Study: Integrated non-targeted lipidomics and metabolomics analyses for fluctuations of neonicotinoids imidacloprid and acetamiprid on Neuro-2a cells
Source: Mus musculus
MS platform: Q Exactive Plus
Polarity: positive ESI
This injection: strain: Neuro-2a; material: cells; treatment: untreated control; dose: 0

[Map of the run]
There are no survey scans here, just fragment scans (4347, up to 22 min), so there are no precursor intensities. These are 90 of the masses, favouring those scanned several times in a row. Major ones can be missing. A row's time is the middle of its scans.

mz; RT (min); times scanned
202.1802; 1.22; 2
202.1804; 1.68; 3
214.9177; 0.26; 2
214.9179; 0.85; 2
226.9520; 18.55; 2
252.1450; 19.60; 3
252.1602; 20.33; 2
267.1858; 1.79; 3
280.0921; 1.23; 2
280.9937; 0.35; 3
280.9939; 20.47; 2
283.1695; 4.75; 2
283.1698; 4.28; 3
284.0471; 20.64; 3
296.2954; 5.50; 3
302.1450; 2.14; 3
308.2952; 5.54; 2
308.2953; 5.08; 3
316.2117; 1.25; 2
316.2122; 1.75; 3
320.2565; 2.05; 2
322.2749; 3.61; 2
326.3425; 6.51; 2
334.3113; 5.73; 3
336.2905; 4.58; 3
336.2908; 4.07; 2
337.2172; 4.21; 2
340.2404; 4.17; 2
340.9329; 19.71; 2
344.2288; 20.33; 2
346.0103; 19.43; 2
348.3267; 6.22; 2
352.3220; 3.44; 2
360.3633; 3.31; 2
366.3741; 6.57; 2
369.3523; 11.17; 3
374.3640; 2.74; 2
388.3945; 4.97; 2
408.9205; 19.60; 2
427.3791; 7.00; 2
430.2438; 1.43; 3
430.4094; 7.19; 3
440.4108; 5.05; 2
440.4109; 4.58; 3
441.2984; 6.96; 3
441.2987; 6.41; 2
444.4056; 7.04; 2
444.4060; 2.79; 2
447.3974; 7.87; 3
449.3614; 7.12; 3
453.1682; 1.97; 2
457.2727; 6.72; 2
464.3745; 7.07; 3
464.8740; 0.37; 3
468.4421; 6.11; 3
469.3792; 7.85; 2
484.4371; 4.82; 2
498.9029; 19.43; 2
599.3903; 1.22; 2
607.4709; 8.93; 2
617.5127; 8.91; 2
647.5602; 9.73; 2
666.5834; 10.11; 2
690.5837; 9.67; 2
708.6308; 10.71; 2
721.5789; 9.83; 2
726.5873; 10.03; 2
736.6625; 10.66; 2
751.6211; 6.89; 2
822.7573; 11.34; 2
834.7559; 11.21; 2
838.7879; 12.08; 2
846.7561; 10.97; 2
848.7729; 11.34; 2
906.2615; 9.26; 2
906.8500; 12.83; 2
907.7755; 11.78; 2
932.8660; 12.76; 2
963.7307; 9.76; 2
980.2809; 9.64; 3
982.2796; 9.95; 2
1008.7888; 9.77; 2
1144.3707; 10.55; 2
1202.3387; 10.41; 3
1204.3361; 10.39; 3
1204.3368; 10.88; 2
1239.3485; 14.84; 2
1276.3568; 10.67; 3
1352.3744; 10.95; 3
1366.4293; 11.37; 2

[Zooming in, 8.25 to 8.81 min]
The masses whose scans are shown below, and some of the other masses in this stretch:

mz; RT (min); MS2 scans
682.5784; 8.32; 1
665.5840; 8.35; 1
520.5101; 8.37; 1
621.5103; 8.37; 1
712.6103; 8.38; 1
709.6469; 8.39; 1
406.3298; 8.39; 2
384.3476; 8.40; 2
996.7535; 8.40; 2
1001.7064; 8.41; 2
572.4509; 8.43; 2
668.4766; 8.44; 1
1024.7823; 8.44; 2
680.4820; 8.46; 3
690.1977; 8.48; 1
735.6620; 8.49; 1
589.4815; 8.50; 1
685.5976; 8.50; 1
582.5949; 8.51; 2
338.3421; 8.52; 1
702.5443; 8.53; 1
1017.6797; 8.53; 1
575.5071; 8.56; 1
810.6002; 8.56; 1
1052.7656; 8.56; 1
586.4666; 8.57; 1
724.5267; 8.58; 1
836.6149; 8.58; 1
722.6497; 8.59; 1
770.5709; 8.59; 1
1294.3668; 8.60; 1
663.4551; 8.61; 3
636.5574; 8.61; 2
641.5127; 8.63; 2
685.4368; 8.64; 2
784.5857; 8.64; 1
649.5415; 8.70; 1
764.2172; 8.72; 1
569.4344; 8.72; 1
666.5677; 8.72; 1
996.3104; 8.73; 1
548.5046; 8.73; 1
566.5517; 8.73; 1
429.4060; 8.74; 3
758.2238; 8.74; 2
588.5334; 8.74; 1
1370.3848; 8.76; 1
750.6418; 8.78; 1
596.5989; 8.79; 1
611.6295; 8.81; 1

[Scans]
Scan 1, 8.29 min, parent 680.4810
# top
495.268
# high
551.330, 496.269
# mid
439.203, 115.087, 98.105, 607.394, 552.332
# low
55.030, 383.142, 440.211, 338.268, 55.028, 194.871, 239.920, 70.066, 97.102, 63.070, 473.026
[M+NH4]+ of C42H63O4P; a weak lead is Tris(2,4-di-tert-butylphenyl)phosphate, CC(C)(C)c1ccc(OP(=O)(Oc2ccc(C(C)(C)C)cc2C(C)(C)C)Oc2ccc(C(C)(C)C)cc2C(C)(C)C)c(C(C)(C)C)c1 or something close to it.
Peaks: 495.268 C30H40O4P+; 551.330 C34H48O4P+; 607.394 C38H56O4P+
Chance of each structure for C42H63O4P [M+NH4]+: Tris(2,4-di-tert-butylphenyl)phosphate, CC(C)(C)c1ccc(OP(=O)(Oc2ccc(C(C)(C)C)cc2C(C)(C)C)Oc2ccc(C(C)(C)C)cc2C(C)(C)C)c(C(C)(C)C)c1, p=42%; tris(3,5-ditert-butylphenyl) phosphate, CC(C)(C)c1cc(OP(=O)(Oc2cc(C(C)(C)C)cc(C(C)(C)C)c2)Oc2cc(C(C)(C)C)cc(C(C)(C)C)c2)cc(C(C)(C)C)c1, p=5%; other, p=53%

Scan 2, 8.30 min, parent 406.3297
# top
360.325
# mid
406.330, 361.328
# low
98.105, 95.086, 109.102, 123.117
Composition C23H45NNaO3+; not identified further. Another ion of the same compound would help confirm this.
Peaks: 360.325 C22H43NNaO+; 406.330 C23H45NNaO3+ precursor

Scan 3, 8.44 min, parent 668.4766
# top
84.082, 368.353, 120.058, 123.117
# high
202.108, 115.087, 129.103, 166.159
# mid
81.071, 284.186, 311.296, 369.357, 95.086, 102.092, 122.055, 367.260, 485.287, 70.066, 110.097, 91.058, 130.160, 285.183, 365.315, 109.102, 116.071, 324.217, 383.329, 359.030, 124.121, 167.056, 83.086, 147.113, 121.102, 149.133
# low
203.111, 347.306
Small ions: 166.159 C11H20N+, 149.133 C11H17+, 147.113 C6H15N2O2+, 130.160 C8H20N+, 129.103 C6H13N2O+, 121.102 C9H13+, 116.071 C5H10NO2+, 115.087 C5H11N2O+, 110.097 C7H12N+, 109.102 C8H13+, 102.092 C5H12NO+, 95.086 C7H11+, 84.082 C5H10N+, 83.086 C6H11+, 81.071 C6H9+, 70.066 C4H8N+. Formula: undetermined. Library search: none.

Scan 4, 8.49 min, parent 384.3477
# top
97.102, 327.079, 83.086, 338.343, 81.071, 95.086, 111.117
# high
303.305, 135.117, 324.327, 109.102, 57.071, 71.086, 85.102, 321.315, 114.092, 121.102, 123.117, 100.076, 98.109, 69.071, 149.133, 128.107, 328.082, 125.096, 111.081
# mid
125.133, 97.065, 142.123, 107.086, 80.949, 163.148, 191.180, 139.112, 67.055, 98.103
Likely formula C23H45NO3 ([M+H]+, ion C23H46NO3+).
Peaks: 57.071 C4H9+; 67.055 C5H7+; 69.071 C5H9+; 71.086 C5H11+; 81.071 C6H9+; 83.086 C6H11+; 85.102 C6H13+; 95.086 C7H11+; 97.065 C6H9O+; 97.102 C7H13+; 100.076 C5H10NO+; 107.086 C8H11+; 109.102 C8H13+; 111.081 C7H11O+; 111.117 C8H15+; 114.092 C6H12NO+; 121.102 C9H13+; 125.096 C8H13O+; 125.133 C9H17+; 128.107 C7H14NO+; 135.117 C10H15+; 139.112 C9H15O+; 142.123 C8H16NO+; 149.133 C11H17+; 163.148 C12H19+; 191.180 C14H23+; 321.315 C22H41O+; 324.327 C21H42NO+; 338.343 C22H44NO+
Chance of each structure for C23H45NO3 [M+H]+: 23-amino-23-oxotricosanoic acid, NC(=O)CCCCCCCCCCCCCCCCCCCCCC(=O)O, p=14%; other, p=86%

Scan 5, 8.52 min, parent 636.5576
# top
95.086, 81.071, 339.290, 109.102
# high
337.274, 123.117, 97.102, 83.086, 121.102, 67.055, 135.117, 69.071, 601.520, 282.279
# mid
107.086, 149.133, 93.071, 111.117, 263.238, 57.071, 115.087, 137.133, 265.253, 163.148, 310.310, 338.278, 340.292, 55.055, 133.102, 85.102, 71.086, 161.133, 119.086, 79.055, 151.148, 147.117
Composition C39H74NO5+; not identified further. Class: Glycerolipids.
Peaks: 55.055 C4H7+; 57.071 C4H9+; 67.055 C5H7+; 69.071 C5H9+; 71.086 C5H11+; 79.055 C6H7+; 81.071 C6H9+; 83.086 C6H11+; 85.102 C6H13+; 93.071 C7H9+; 95.086 C7H11+; 97.102 C7H13+; 107.086 C8H11+; 109.102 C8H13+; 111.117 C8H15+; 119.086 C9H11+; 121.102 C9H13+; 133.102 C10H13+; 135.117 C10H15+; 137.133 C10H17+; 147.117 C11H15+; 149.133 C11H17+; 151.148 C11H19+; 161.133 C12H17+; 163.148 C12H19+; 263.238 C18H31O+; 265.253 C18H33O+; 282.279 C18H36NO+; 337.274 C21H37O3+; 339.290 C21H39O3+; 601.520 C39H69O4+

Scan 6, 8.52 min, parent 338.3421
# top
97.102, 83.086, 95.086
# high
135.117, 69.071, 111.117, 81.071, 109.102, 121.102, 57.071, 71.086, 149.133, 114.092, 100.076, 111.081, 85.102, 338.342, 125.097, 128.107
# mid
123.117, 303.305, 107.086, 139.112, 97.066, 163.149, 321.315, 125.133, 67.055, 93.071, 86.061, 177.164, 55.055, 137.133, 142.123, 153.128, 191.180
Lipid FA 22:1 amide (C22H43NO, [M+H]+), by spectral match. The chain is known only by its carbons and double bonds.
Peaks: 57.071 C4H9+; 67.055 C5H7+; 69.071 C5H9+; 71.086 C5H11+; 81.071 C6H9+; 83.086 C6H11+; 85.102 C6H13+; 86.061 C4H8NO+; 93.071 C7H9+; 95.086 C7H11+; 97.066 C6H9O+; 97.102 C7H13+; 100.076 C5H10NO+; 107.086 C8H11+; 109.102 C8H13+; 111.081 C7H11O+; 111.117 C8H15+; 114.092 C6H12NO+; 121.102 C9H13+; 125.097 C8H13O+; 125.133 C9H17+; 128.107 C7H14NO+; 135.117 C10H15+; 137.133 C10H17+; 139.112 C9H15O+; 142.123 C8H16NO+; 149.133 C11H17+; 153.128 C10H17O+; 163.149 C12H19+; 177.164 C13H21+; 303.305 C22H39+; 338.342 C22H44NO+ precursor

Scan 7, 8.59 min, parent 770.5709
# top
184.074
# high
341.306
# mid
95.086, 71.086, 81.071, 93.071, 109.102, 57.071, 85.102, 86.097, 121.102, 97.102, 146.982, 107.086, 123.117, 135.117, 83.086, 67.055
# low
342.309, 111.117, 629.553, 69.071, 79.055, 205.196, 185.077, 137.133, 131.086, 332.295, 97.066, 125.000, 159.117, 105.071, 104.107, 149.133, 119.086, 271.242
Composition C43H81NO8P+; not identified further. Class: Glycerophospholipids.
Peaks: 57.071 C4H9+; 67.055 C5H7+; 69.071 C5H9+; 71.086 C5H11+; 81.071 C6H9+; 83.086 C6H11+; 85.102 C6H13+; 86.097 C5H12N+; 93.071 C7H9+; 95.086 C7H11+; 97.102 C7H13+; 107.086 C8H11+; 109.102 C8H13+; 111.117 C8H15+; 121.102 C9H13+; 135.117 C10H15+; 184.074 C5H15NO4P+; 341.306 C21H41O3+; 629.553 C41H73O4+

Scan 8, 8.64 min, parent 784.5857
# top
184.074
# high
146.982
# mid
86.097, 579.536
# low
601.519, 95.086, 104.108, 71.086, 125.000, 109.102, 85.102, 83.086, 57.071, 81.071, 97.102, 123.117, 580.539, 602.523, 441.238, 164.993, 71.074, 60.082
Ion formula probably C42H84NNaO8P+. A better scan would help confirm this.
Peaks: 86.097 C5H12N+; 146.982 C2H5NaO4P+

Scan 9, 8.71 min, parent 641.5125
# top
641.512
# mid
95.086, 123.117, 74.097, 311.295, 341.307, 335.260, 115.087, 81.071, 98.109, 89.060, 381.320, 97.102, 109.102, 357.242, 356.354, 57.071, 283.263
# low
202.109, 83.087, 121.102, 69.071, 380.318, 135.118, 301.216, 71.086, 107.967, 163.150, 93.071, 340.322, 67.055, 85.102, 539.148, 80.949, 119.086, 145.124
Ion formula probably C39H70NaO5+.
Peaks: 57.071 C4H9+; 67.055 C5H7+; 69.071 C5H9+; 71.086 C5H11+; 81.071 C6H9+; 83.087 C6H11+; 85.102 C6H13+; 93.071 C7H9+; 95.086 C7H11+; 97.102 C7H13+; 109.102 C8H13+; 119.086 C9H11+; 121.102 C9H13+; 135.118 C10H15+; 163.150 C12H19+; 301.216 C18H30NaO2+; 311.295 C20H39O2+; 335.260 C21H35O3+; 341.307 C21H41O3+; 357.242 C21H34NaO3+; 641.512 C39H70NaO5+ precursor

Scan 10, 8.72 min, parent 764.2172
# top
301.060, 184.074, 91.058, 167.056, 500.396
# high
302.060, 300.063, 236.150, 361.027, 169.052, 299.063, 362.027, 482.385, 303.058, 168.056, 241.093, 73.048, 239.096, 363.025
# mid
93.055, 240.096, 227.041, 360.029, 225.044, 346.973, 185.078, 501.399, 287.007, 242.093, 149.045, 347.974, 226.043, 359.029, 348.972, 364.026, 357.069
Small ions: 168.056 C10H6N3+, 149.045 C5H9O5+, 93.055 C3H9O3+. Formula: undetermined. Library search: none.

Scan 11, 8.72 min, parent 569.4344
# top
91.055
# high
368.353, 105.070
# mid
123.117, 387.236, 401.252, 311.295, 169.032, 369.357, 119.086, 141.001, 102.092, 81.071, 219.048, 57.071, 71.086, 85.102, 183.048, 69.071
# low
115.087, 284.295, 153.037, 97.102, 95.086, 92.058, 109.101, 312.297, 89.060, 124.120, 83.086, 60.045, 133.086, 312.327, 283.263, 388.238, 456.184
Small ions: 119.086 C9H11+, 105.070 C8H9+, 102.092 C5H12NO+, 91.055 C7H7+, 85.102 C6H13+, 81.071 C6H9+, 71.086 C5H11+, 69.071 C5H9+, 57.071 C4H9+. Formula: undetermined. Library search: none.

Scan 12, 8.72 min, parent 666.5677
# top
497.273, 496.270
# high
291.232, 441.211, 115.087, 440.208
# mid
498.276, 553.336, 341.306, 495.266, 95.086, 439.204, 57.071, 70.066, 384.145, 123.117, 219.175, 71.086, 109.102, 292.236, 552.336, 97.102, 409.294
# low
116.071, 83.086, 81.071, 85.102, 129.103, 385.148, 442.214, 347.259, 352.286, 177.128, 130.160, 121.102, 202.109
Likely formula C40H72O6 ([M+NH4]+, ion C40H76NO6+). Much of the strong signal is not assigned to this ion.

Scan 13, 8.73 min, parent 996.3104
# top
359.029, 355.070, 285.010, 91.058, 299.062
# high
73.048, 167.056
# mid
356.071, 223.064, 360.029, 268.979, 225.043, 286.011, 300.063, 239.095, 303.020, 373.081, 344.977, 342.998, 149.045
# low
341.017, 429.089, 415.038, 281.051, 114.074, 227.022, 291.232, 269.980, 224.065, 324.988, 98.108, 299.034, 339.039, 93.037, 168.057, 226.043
Likely siloxane background ion.

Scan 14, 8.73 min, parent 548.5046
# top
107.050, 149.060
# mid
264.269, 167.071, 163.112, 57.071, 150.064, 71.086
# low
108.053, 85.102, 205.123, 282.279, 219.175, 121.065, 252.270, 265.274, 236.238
Ion formula probably C35H66NO3+.
Peaks: 57.071 C4H9+; 71.086 C5H11+; 85.102 C6H13+; 107.050 C7H7O+; 149.060 C9H9O2+; 163.112 C11H15O+; 167.071 C9H11O3+; 264.269 C18H34N+

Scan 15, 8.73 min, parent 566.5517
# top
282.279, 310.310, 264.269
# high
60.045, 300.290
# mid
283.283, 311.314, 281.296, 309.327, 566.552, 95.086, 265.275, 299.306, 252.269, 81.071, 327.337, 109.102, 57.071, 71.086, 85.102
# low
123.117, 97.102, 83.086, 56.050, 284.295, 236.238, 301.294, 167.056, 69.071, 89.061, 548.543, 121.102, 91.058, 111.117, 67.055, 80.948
Cer 18:1;O2/18:0, C36H71NO3, [M+H]+; ceramide by its class-specific fragments. Double-bond positions are not determined.
Peaks: 56.050 C3H6N+; 57.071 C4H9+; 60.045 C2H6NO+; 71.086 C5H11+; 81.071 C6H9+; 83.086 C6H11+; 85.102 C6H13+; 95.086 C7H11+; 97.102 C7H13+; 109.102 C8H13+; 236.238 C16H30N+; 252.269 C17H34N+; 264.269 C18H34N+; 282.279 C18H36NO+; 284.295 C18H38NO+; 566.552 C36H72NO3+ precursor

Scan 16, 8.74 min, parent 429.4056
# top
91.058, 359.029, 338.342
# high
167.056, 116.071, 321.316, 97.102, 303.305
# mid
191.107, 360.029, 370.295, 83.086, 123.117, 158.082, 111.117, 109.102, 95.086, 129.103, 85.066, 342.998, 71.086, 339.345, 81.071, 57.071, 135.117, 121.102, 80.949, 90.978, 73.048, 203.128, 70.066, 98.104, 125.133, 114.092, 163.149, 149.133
Losses from the precursor: C3H9NO2 to 338.342. Small ions: 163.149 C12H19+, 158.082 C7H12NO3+, 149.133 C11H17+, 125.133 C9H17+, 121.102 C9H13+, 116.071 C5H10NO2+, 111.117 C8H15+, 109.102 C8H13+, 97.102 C7H13+, 95.086 C7H11+, 85.066 C5H9O+, 83.086 C6H11+, 81.071 C6H9+, 71.086 C5H11+, 70.066 C4H8N+, 57.071 C4H9+. Formula: undetermined. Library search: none.

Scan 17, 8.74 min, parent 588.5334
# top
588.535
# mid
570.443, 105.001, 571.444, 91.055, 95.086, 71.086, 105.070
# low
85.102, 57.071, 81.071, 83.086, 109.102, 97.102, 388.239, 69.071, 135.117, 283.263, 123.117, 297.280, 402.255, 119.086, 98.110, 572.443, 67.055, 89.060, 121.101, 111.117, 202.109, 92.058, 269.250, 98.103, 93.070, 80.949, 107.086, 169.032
Elutes with scan 15, and the two masses fit one molecule, C36H71NO3, as [M+H]+ there and [M+Na]+ here. The ion is then C36H71NNaO3+.
Peaks: 57.071 C4H9+; 67.055 C5H7+; 69.071 C5H9+; 71.086 C5H11+; 81.071 C6H9+; 83.086 C6H11+; 85.102 C6H13+; 91.055 C7H7+; 93.070 C7H9+; 95.086 C7H11+; 97.102 C7H13+; 105.070 C8H9+; 107.086 C8H11+; 109.102 C8H13+; 111.117 C8H15+; 119.086 C9H11+; 121.101 C9H13+; 135.117 C10H15+; 269.250 C17H33O2+; 283.263 C18H35O2+; 297.280 C19H37O2+; 588.535 C36H71NNaO3+ precursor

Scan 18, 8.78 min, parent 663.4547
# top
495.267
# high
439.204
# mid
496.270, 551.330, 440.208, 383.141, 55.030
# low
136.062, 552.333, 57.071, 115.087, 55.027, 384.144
[M+H]+ of C42H63O4P, probably Tris(2,4-di-tert-butylphenyl)phosphate, CC(C)(C)c1ccc(OP(=O)(Oc2ccc(C(C)(C)C)cc2C(C)(C)C)Oc2ccc(C(C)(C)C)cc2C(C)(C)C)c(C(C)(C)C)c1.
Peaks: 383.141 C22H24O4P+; 439.204 C26H32O4P+; 495.267 C30H40O4P+; 551.330 C34H48O4P+
Chance of each structure for C42H63O4P [M+H]+: Tris(2,4-di-tert-butylphenyl)phosphate, CC(C)(C)c1ccc(OP(=O)(Oc2ccc(C(C)(C)C)cc2C(C)(C)C)Oc2ccc(C(C)(C)C)cc2C(C)(C)C)c(C(C)(C)C)c1, p=81%; other, p=19%

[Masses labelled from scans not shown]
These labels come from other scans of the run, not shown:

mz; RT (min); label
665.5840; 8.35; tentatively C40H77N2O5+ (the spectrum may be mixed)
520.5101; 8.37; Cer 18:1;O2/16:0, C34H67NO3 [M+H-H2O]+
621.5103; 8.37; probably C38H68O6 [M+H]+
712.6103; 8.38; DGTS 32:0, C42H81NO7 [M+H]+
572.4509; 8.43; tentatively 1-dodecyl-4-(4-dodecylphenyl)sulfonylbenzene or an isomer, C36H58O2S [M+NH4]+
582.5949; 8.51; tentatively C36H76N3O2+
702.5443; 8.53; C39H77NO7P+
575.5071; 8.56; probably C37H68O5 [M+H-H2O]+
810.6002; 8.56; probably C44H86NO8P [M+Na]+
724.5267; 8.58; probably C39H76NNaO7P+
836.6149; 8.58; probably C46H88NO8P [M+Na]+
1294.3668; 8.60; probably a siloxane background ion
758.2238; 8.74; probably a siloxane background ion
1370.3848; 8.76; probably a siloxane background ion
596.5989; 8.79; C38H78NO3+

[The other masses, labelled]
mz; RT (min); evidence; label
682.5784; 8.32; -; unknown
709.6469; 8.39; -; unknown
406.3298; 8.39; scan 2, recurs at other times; probably C23H45NNaO3+ (perhaps background, or a peak's tail)
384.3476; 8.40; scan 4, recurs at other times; probably C23H45NO3 [M+H]+ (perhaps background, or a peak's tail)
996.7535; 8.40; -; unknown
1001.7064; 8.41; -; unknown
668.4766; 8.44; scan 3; unknown
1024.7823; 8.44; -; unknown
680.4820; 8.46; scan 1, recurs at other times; tentatively Tris(2,4-di-tert-butylphenyl)phosphate or an isomer, C42H63O4P [M+NH4]+, usually a lab contaminant (perhaps background, or a peak's tail)
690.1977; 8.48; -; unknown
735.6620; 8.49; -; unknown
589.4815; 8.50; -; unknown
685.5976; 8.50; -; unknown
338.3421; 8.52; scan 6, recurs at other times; putatively FA 22:1 amide, C22H43NO [M+H]+, usually a lab contaminant (perhaps background, or a peak's tail)
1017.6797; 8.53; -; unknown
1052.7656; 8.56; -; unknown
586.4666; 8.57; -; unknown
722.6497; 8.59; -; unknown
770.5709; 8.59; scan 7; C43H81NO8P+
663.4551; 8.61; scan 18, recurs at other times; likely Tris(2,4-di-tert-butylphenyl)phosphate, C42H63O4P [M+H]+, usually a lab contaminant (perhaps background, or a peak's tail)
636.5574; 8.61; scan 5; C39H74NO5+
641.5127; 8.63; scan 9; tentatively C39H70NaO5+
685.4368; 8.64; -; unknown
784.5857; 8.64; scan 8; tentatively C42H84NNaO8P+
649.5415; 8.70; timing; probably [M+H]+ of the molecule that gives 666.5677 (C40H72O6)
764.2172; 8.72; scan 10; unknown
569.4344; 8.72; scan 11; unknown
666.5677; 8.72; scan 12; probably C40H72O6 [M+NH4]+ (the spectrum may be mixed)
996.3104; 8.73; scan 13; probably a siloxane background ion
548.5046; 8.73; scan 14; tentatively C35H66NO3+
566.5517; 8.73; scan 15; Cer 18:1;O2/18:0, C36H71NO3 [M+H]+
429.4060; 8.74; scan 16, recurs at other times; unknown (perhaps background, or a peak's tail)
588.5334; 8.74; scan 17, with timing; probably [M+Na]+ of the molecule that gives 566.5517 (Cer 18:1;O2/18:0)
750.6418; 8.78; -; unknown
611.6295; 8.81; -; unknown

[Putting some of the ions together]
- At 8.72 min, 2 masses probably come from one molecule, C40H72O6: 666.5677 [M+NH4]+ and 649.5415 [M+H]+.
- At 8.73 min, 2 masses probably come from one molecule, Cer 18:1;O2/18:0 (C36H71NO3): 566.5517 [M+H]+ and 588.5334 [M+Na]+.